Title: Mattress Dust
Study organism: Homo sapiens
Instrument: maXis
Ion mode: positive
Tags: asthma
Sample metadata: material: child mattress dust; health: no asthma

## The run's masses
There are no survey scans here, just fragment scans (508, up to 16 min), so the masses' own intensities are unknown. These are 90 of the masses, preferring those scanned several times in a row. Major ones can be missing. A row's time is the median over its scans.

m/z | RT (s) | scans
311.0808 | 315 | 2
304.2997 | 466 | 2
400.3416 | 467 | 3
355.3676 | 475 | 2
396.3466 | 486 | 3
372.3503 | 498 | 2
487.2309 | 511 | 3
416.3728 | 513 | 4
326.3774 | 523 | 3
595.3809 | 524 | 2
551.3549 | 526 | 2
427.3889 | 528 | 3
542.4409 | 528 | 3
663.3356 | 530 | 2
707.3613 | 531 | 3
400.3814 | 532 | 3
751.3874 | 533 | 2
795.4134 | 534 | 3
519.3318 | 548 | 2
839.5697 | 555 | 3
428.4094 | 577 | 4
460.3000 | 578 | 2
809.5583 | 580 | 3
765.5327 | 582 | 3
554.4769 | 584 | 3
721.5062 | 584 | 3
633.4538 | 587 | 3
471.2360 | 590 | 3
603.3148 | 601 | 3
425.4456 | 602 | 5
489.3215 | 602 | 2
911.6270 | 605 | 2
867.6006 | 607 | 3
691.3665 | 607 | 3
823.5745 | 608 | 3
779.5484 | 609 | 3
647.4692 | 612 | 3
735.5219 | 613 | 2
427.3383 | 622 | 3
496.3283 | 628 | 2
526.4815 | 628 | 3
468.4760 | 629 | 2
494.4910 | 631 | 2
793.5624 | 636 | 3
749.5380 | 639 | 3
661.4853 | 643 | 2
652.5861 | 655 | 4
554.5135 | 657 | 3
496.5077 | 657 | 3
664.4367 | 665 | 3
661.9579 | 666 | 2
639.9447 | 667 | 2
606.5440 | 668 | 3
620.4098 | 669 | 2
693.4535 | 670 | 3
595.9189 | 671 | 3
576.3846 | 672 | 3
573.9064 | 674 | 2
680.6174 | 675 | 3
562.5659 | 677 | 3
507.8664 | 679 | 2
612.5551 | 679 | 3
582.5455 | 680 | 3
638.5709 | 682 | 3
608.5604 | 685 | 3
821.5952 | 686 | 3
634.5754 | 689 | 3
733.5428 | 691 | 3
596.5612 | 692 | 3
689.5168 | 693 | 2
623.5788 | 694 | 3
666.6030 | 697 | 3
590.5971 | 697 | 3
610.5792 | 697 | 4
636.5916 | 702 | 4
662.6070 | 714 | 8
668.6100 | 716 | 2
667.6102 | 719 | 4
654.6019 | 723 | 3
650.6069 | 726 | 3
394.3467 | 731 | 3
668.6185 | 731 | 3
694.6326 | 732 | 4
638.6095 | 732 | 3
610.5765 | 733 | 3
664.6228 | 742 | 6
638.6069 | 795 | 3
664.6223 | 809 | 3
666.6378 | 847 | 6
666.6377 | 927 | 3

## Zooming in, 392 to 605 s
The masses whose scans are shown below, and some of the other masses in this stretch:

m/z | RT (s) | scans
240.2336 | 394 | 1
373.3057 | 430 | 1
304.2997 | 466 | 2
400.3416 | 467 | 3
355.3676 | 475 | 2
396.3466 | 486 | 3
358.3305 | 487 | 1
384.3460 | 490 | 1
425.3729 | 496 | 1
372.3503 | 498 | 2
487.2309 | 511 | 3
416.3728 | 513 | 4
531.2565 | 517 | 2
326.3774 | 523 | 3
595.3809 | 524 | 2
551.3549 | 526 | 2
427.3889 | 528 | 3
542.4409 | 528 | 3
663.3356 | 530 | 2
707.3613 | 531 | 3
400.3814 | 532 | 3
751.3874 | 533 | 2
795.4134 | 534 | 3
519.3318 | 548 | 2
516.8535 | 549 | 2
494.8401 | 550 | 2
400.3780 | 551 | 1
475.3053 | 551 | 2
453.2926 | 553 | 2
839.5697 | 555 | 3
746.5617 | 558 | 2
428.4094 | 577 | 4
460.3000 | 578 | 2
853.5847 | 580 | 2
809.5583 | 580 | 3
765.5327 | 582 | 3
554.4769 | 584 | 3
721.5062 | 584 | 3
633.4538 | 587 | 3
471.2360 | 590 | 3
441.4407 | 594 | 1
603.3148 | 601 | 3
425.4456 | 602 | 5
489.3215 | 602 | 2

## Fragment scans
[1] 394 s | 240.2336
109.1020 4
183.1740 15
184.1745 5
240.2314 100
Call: Ion formula C15H30NO+; adduct and structure open. Possibly formed in the source. Estimated probability 0.91.
Peaks:
m/z 240.2314 C15H30NO+ (precursor)
m/z 183.1740 C12H23O+ loss of C3H7N
m/z 109.1020 C8H13+

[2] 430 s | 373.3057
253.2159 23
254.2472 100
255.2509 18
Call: C20H41N2O4+; most likely C20H40N2O4 as [M+H]+. No structure assigned. Estimated probability 0.98. Likely class: Carboxylic acids and derivatives.
Peaks:
m/z 254.2472 C16H32NO+
m/z 253.2159 C16H29O2+
Structure candidates for C20H40N2O4 [M+H]+, most likely first:
CCCCCCCCCCCCCC(=O)NCCN(CCO)CC(=O)O, p=55%
other, p=45%

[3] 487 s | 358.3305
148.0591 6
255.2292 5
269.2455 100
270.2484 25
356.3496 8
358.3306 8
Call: C21H44NO3+; most likely C21H44NO3 as [M]+. No structure assigned. Estimated probability 0.74.
Peaks:
m/z 358.3306 C21H44NO3+ (precursor)
m/z 269.2455 C17H33O2+ loss of C4H11NO
m/z 255.2292 C16H31O2+
Structure candidates for C21H44NO3 [M]+, most likely first:
CCCCCCCCCCCCCC(=O)OCCC[N+](C)(C)CCO (in silico), p=13%
other, p=87%

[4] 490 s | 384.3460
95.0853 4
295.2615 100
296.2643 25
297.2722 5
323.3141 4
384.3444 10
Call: Ion formula C23H46NO3+; adduct and structure open. Estimated probability 0.95.
Peaks:
m/z 384.3444 C23H46NO3+ (precursor)
m/z 295.2615 C19H35O2+ loss of C4H11NO
m/z 95.0853 C7H11+

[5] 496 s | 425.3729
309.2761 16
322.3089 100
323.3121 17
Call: [M+H]+ of C25H48N2O3; a weak lead is CCCCCCCCC=CCCCCCCCC(=O)NCCC[N+](C)(C)CC(=O)[O-] or something close to it. Estimated probability 0.60.
Peaks:
m/z 322.3089 C21H40NO+
m/z 309.2761 C20H37O2+

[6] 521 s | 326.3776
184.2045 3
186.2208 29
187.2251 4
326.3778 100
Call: [M]+ of C22H48N: Didecyl-dimethylammonium, CCCCCCCCCC[N+](C)(C)CCCCCCCCCC, or an isomer much like it. Estimated probability 0.96. Likely class: Organonitrogen compounds.
Peaks:
m/z 326.3778 C22H48N+ (precursor)
m/z 186.2208 C12H28N+
m/z 184.2045 C12H26N+

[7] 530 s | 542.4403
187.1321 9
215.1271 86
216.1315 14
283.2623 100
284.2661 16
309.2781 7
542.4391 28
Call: Tentative composition C31H60NO6+. Estimated probability 0.67.
Peaks:
m/z 542.4391 C31H60NO6+ (precursor)
m/z 309.2781 C20H37O2+
m/z 283.2623 C18H35O2+
m/z 215.1271 C11H19O4+
m/z 187.1321 C10H19O3+
Structure candidates for C31H60NO6 [M]+, most likely first:
CCCCCCCCCCCCCCCC(=O)OCC[N+](C)(C)CCOC(=O)CCCCCCCC(=O)O (in silico), p=15%
other, p=85%

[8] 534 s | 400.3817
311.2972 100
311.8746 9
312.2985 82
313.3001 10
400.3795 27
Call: [M]+ of C24H50NO3; a weak lead is 2-hydroxyethyl-dimethyl-(2-octadecanoyloxyethyl)azanium, CCCCCCCCCCCCCCCCCC(=O)OCC[N+](C)(C)CCO or something close to it. Estimated probability 0.58.
Peaks:
m/z 400.3795 C24H50NO3+ (precursor)
m/z 311.2972 C20H39O2+ loss of C4H11NO

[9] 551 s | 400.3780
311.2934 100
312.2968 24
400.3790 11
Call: [M]+ of C24H50NO3; a weak lead is 2-hydroxyethyl-dimethyl-(2-octadecanoyloxyethyl)azanium, CCCCCCCCCCCCCCCCCC(=O)OCC[N+](C)(C)CCO or something close to it. Estimated probability 0.59.
Peaks:
m/z 400.3790 C24H50NO3+ (precursor)
m/z 311.2934 C20H39O2+ loss of C4H11NO

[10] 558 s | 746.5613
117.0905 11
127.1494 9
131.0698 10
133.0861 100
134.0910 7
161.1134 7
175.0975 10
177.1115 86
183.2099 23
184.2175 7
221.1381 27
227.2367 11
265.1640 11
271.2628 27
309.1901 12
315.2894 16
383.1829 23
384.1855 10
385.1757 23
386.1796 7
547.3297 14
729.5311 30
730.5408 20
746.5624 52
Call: Tentative composition C37H80NO13+. Estimated probability 0.53.
Peaks:
m/z 746.5624 C37H80NO13+ (precursor)
m/z 729.5311 C37H77O13+ loss of NH3
m/z 547.3297 C24H51O13+
m/z 315.2894 C19H39O3+
m/z 309.1901 C14H29O7+
m/z 271.2628 C17H35O2+
m/z 265.1640 C12H25O6+
m/z 227.2367 C15H31O+
m/z 221.1381 C10H21O5+
m/z 183.2099 C13H27+
m/z 177.1115 C8H17O4+
m/z 175.0975 C8H15O4+
m/z 133.0861 C6H13O3+
m/z 131.0698 C6H11O3+
m/z 127.1494 C9H19+
m/z 117.0905 C6H13O2+
Structure candidates for C37H76O13 [M+NH4]+, most likely first:
CCCCCCCCCCCCCOCCOCCOCCOCCOCCOCCOCCOCCOCCOCCOCCOCCO, p=28%
CC(C)CCCCCCCCCCOCCOCCOCCOCCOCCOCCOCCOCCOCCOCCOCCOCCO, p=4%
CCCCCCC(CCCCC)COCCOCCOCCOCCOCCOCCOCCOCCOCCOCCOCCOCCO, p=3%
other, p=65%

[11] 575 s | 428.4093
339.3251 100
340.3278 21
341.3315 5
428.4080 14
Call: C26H54NO3+; most likely C26H54NO3 as [M]+. No structure assigned. Estimated probability 0.81.
Peaks:
m/z 428.4080 C26H54NO3+ (precursor)
m/z 339.3251 C22H43O2+ loss of C4H11NO
Structure candidates for C26H54NO3 [M]+, most likely first:
CCCCCCCCCCCCCCCCCCCC(=O)OCC[N+](C)(C)CCO (in silico), p=17%
other, p=83%

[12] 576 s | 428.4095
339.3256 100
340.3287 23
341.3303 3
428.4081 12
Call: C26H54NO3+; most likely C26H54NO3 as [M]+. No structure assigned. Estimated probability 0.81.
Peaks:
m/z 428.4081 C26H54NO3+ (precursor)
m/z 339.3256 C22H43O2+ loss of C4H11NO
Structure candidates for C26H54NO3 [M]+, most likely first:
CCCCCCCCCCCCCCCCCCCC(=O)OCC[N+](C)(C)CCO (in silico), p=17%
other, p=83%

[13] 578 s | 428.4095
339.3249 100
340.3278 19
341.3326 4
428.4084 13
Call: C26H54NO3+; most likely C26H54NO3 as [M]+. No structure assigned. Estimated probability 0.80.
Peaks:
m/z 428.4084 C26H54NO3+ (precursor)
m/z 339.3249 C22H43O2+ loss of C4H11NO
Structure candidates for C26H54NO3 [M]+, most likely first:
CCCCCCCCCCCCCCCCCCCC(=O)OCC[N+](C)(C)CCO (in silico), p=17%
other, p=83%

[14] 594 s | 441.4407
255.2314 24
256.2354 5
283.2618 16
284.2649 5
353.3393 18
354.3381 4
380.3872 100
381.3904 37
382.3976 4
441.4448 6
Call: Ion formula C27H57N2O2+; adduct and structure open. Estimated probability 0.98.
Peaks:
m/z 441.4448 C27H57N2O2+ (precursor)
m/z 380.3872 C25H50NO+ loss of C2H7NO
m/z 354.3381 C22H44NO2+ loss of C5H13N
m/z 353.3393 C23H45O2+ loss of C4H12N2
m/z 283.2618 C18H35O2+
m/z 255.2314 C16H31O2+

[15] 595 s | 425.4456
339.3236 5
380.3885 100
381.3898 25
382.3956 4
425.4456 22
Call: [M+H]+ of C27H56N2O; a weak lead is N-[3-(dimethylamino)propyl]docosanamide, CCCCCCCCCCCCCCCCCCCCCC(=O)NCCCN(C)C or something close to it. Estimated probability 0.62.
Peaks:
m/z 425.4456 C27H57N2O+ (precursor)
m/z 380.3885 C25H50NO+ loss of C2H7N

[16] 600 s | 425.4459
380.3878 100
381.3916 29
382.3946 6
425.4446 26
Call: [M+H]+ of C27H56N2O; a weak lead is N-[3-(dimethylamino)propyl]docosanamide, CCCCCCCCCCCCCCCCCCCCCC(=O)NCCCN(C)C or something close to it. Estimated probability 0.62.
Peaks:
m/z 425.4446 C27H57N2O+ (precursor)
m/z 380.3878 C25H50NO+ loss of C2H7N

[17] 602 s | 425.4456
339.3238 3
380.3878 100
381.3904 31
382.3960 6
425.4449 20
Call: [M+H]+ of C27H56N2O; a weak lead is N-[3-(dimethylamino)propyl]docosanamide, CCCCCCCCCCCCCCCCCCCCCC(=O)NCCCN(C)C or something close to it. Estimated probability 0.62. Likely class: Fatty Acyls.
Peaks:
m/z 425.4449 C27H57N2O+ (precursor)
m/z 380.3878 C25H50NO+ loss of C2H7N

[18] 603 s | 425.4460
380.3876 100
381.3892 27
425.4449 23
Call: [M+H]+ of C27H56N2O; a weak lead is N-[3-(dimethylamino)propyl]docosanamide, CCCCCCCCCCCCCCCCCCCCCC(=O)NCCCN(C)C or something close to it. Estimated probability 0.62. Likely class: Fatty Acyls.
Peaks:
m/z 425.4449 C27H57N2O+ (precursor)
m/z 380.3876 C25H50NO+ loss of C2H7N

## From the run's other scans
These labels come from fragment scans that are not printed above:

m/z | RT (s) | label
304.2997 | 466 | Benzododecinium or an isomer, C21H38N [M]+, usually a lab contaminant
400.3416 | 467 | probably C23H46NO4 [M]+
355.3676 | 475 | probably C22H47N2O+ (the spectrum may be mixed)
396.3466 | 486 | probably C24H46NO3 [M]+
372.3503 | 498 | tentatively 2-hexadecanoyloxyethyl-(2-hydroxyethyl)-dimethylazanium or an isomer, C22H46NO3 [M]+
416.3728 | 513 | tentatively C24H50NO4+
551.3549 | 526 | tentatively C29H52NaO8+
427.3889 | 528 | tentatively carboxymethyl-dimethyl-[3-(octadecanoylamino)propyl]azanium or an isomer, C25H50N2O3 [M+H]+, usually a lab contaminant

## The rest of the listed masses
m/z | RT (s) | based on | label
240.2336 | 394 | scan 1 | C15H30NO+
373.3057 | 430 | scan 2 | probably C20H40N2O4 [M+H]+
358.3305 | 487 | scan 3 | probably C21H44NO3 [M]+
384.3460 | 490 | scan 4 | C23H46NO3+
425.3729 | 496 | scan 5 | tentatively CCCCCCCCC=CCCCCCCCC(=O)NCCC[N+](C)(C)CC(=O)[O-] or an isomer, C25H48N2O3 [M+H]+, usually a lab contaminant
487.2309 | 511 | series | likely a PEG-type polymer or detergent, one of a series 44.026 Da apart in neutral mass
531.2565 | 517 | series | likely a PEG-type polymer or detergent, one of a series 44.026 Da apart in neutral mass
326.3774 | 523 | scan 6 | Didecyl-dimethylammonium or an isomer, C22H48N [M]+, usually a lab contaminant
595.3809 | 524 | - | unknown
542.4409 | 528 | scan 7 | tentatively C31H60NO6+
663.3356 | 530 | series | likely a PEG-type polymer or detergent, one of a series 44.026 Da apart in neutral mass
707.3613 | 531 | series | likely a PEG-type polymer or detergent, one of a series 44.026 Da apart in neutral mass
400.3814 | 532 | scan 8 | tentatively 2-hydroxyethyl-dimethyl-(2-octadecanoyloxyethyl)azanium or an isomer, C24H50NO3 [M]+, usually a lab contaminant
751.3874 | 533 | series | likely a PEG-type polymer or detergent, one of a series 44.026 Da apart in neutral mass
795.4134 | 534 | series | likely a PEG-type polymer or detergent, one of a series 44.026 Da apart in neutral mass
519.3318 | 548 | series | likely a PEG-type polymer or detergent, one of a series 44.026 Da apart in neutral mass
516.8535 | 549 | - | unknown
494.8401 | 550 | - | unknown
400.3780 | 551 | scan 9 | tentatively 2-hydroxyethyl-dimethyl-(2-octadecanoyloxyethyl)azanium or an isomer, C24H50NO3 [M]+, usually a lab contaminant
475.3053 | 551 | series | likely a PEG-type polymer or detergent, one of a series 44.026 Da apart in neutral mass
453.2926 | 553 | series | likely a PEG-type polymer or detergent, one of a series 44.026 Da apart in neutral mass
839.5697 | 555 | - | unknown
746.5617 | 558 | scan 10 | tentatively C37H80NO13+
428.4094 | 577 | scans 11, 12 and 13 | probably C26H54NO3 [M]+
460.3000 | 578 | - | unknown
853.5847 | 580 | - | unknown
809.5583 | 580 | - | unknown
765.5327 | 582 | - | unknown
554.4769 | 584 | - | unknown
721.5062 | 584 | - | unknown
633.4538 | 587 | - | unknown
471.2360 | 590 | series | likely a PEG-type polymer or detergent, one of a series 44.026 Da apart in neutral mass
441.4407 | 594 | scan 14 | C27H57N2O2+
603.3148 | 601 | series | likely a PEG-type polymer or detergent, one of a series 44.026 Da apart in neutral mass
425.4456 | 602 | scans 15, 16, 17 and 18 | tentatively N-[3-(dimethylamino)propyl]docosanamide or an isomer, C27H56N2O [M+H]+, usually a lab contaminant
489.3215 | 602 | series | likely a PEG-type polymer or detergent, one of a series 44.026 Da apart in neutral mass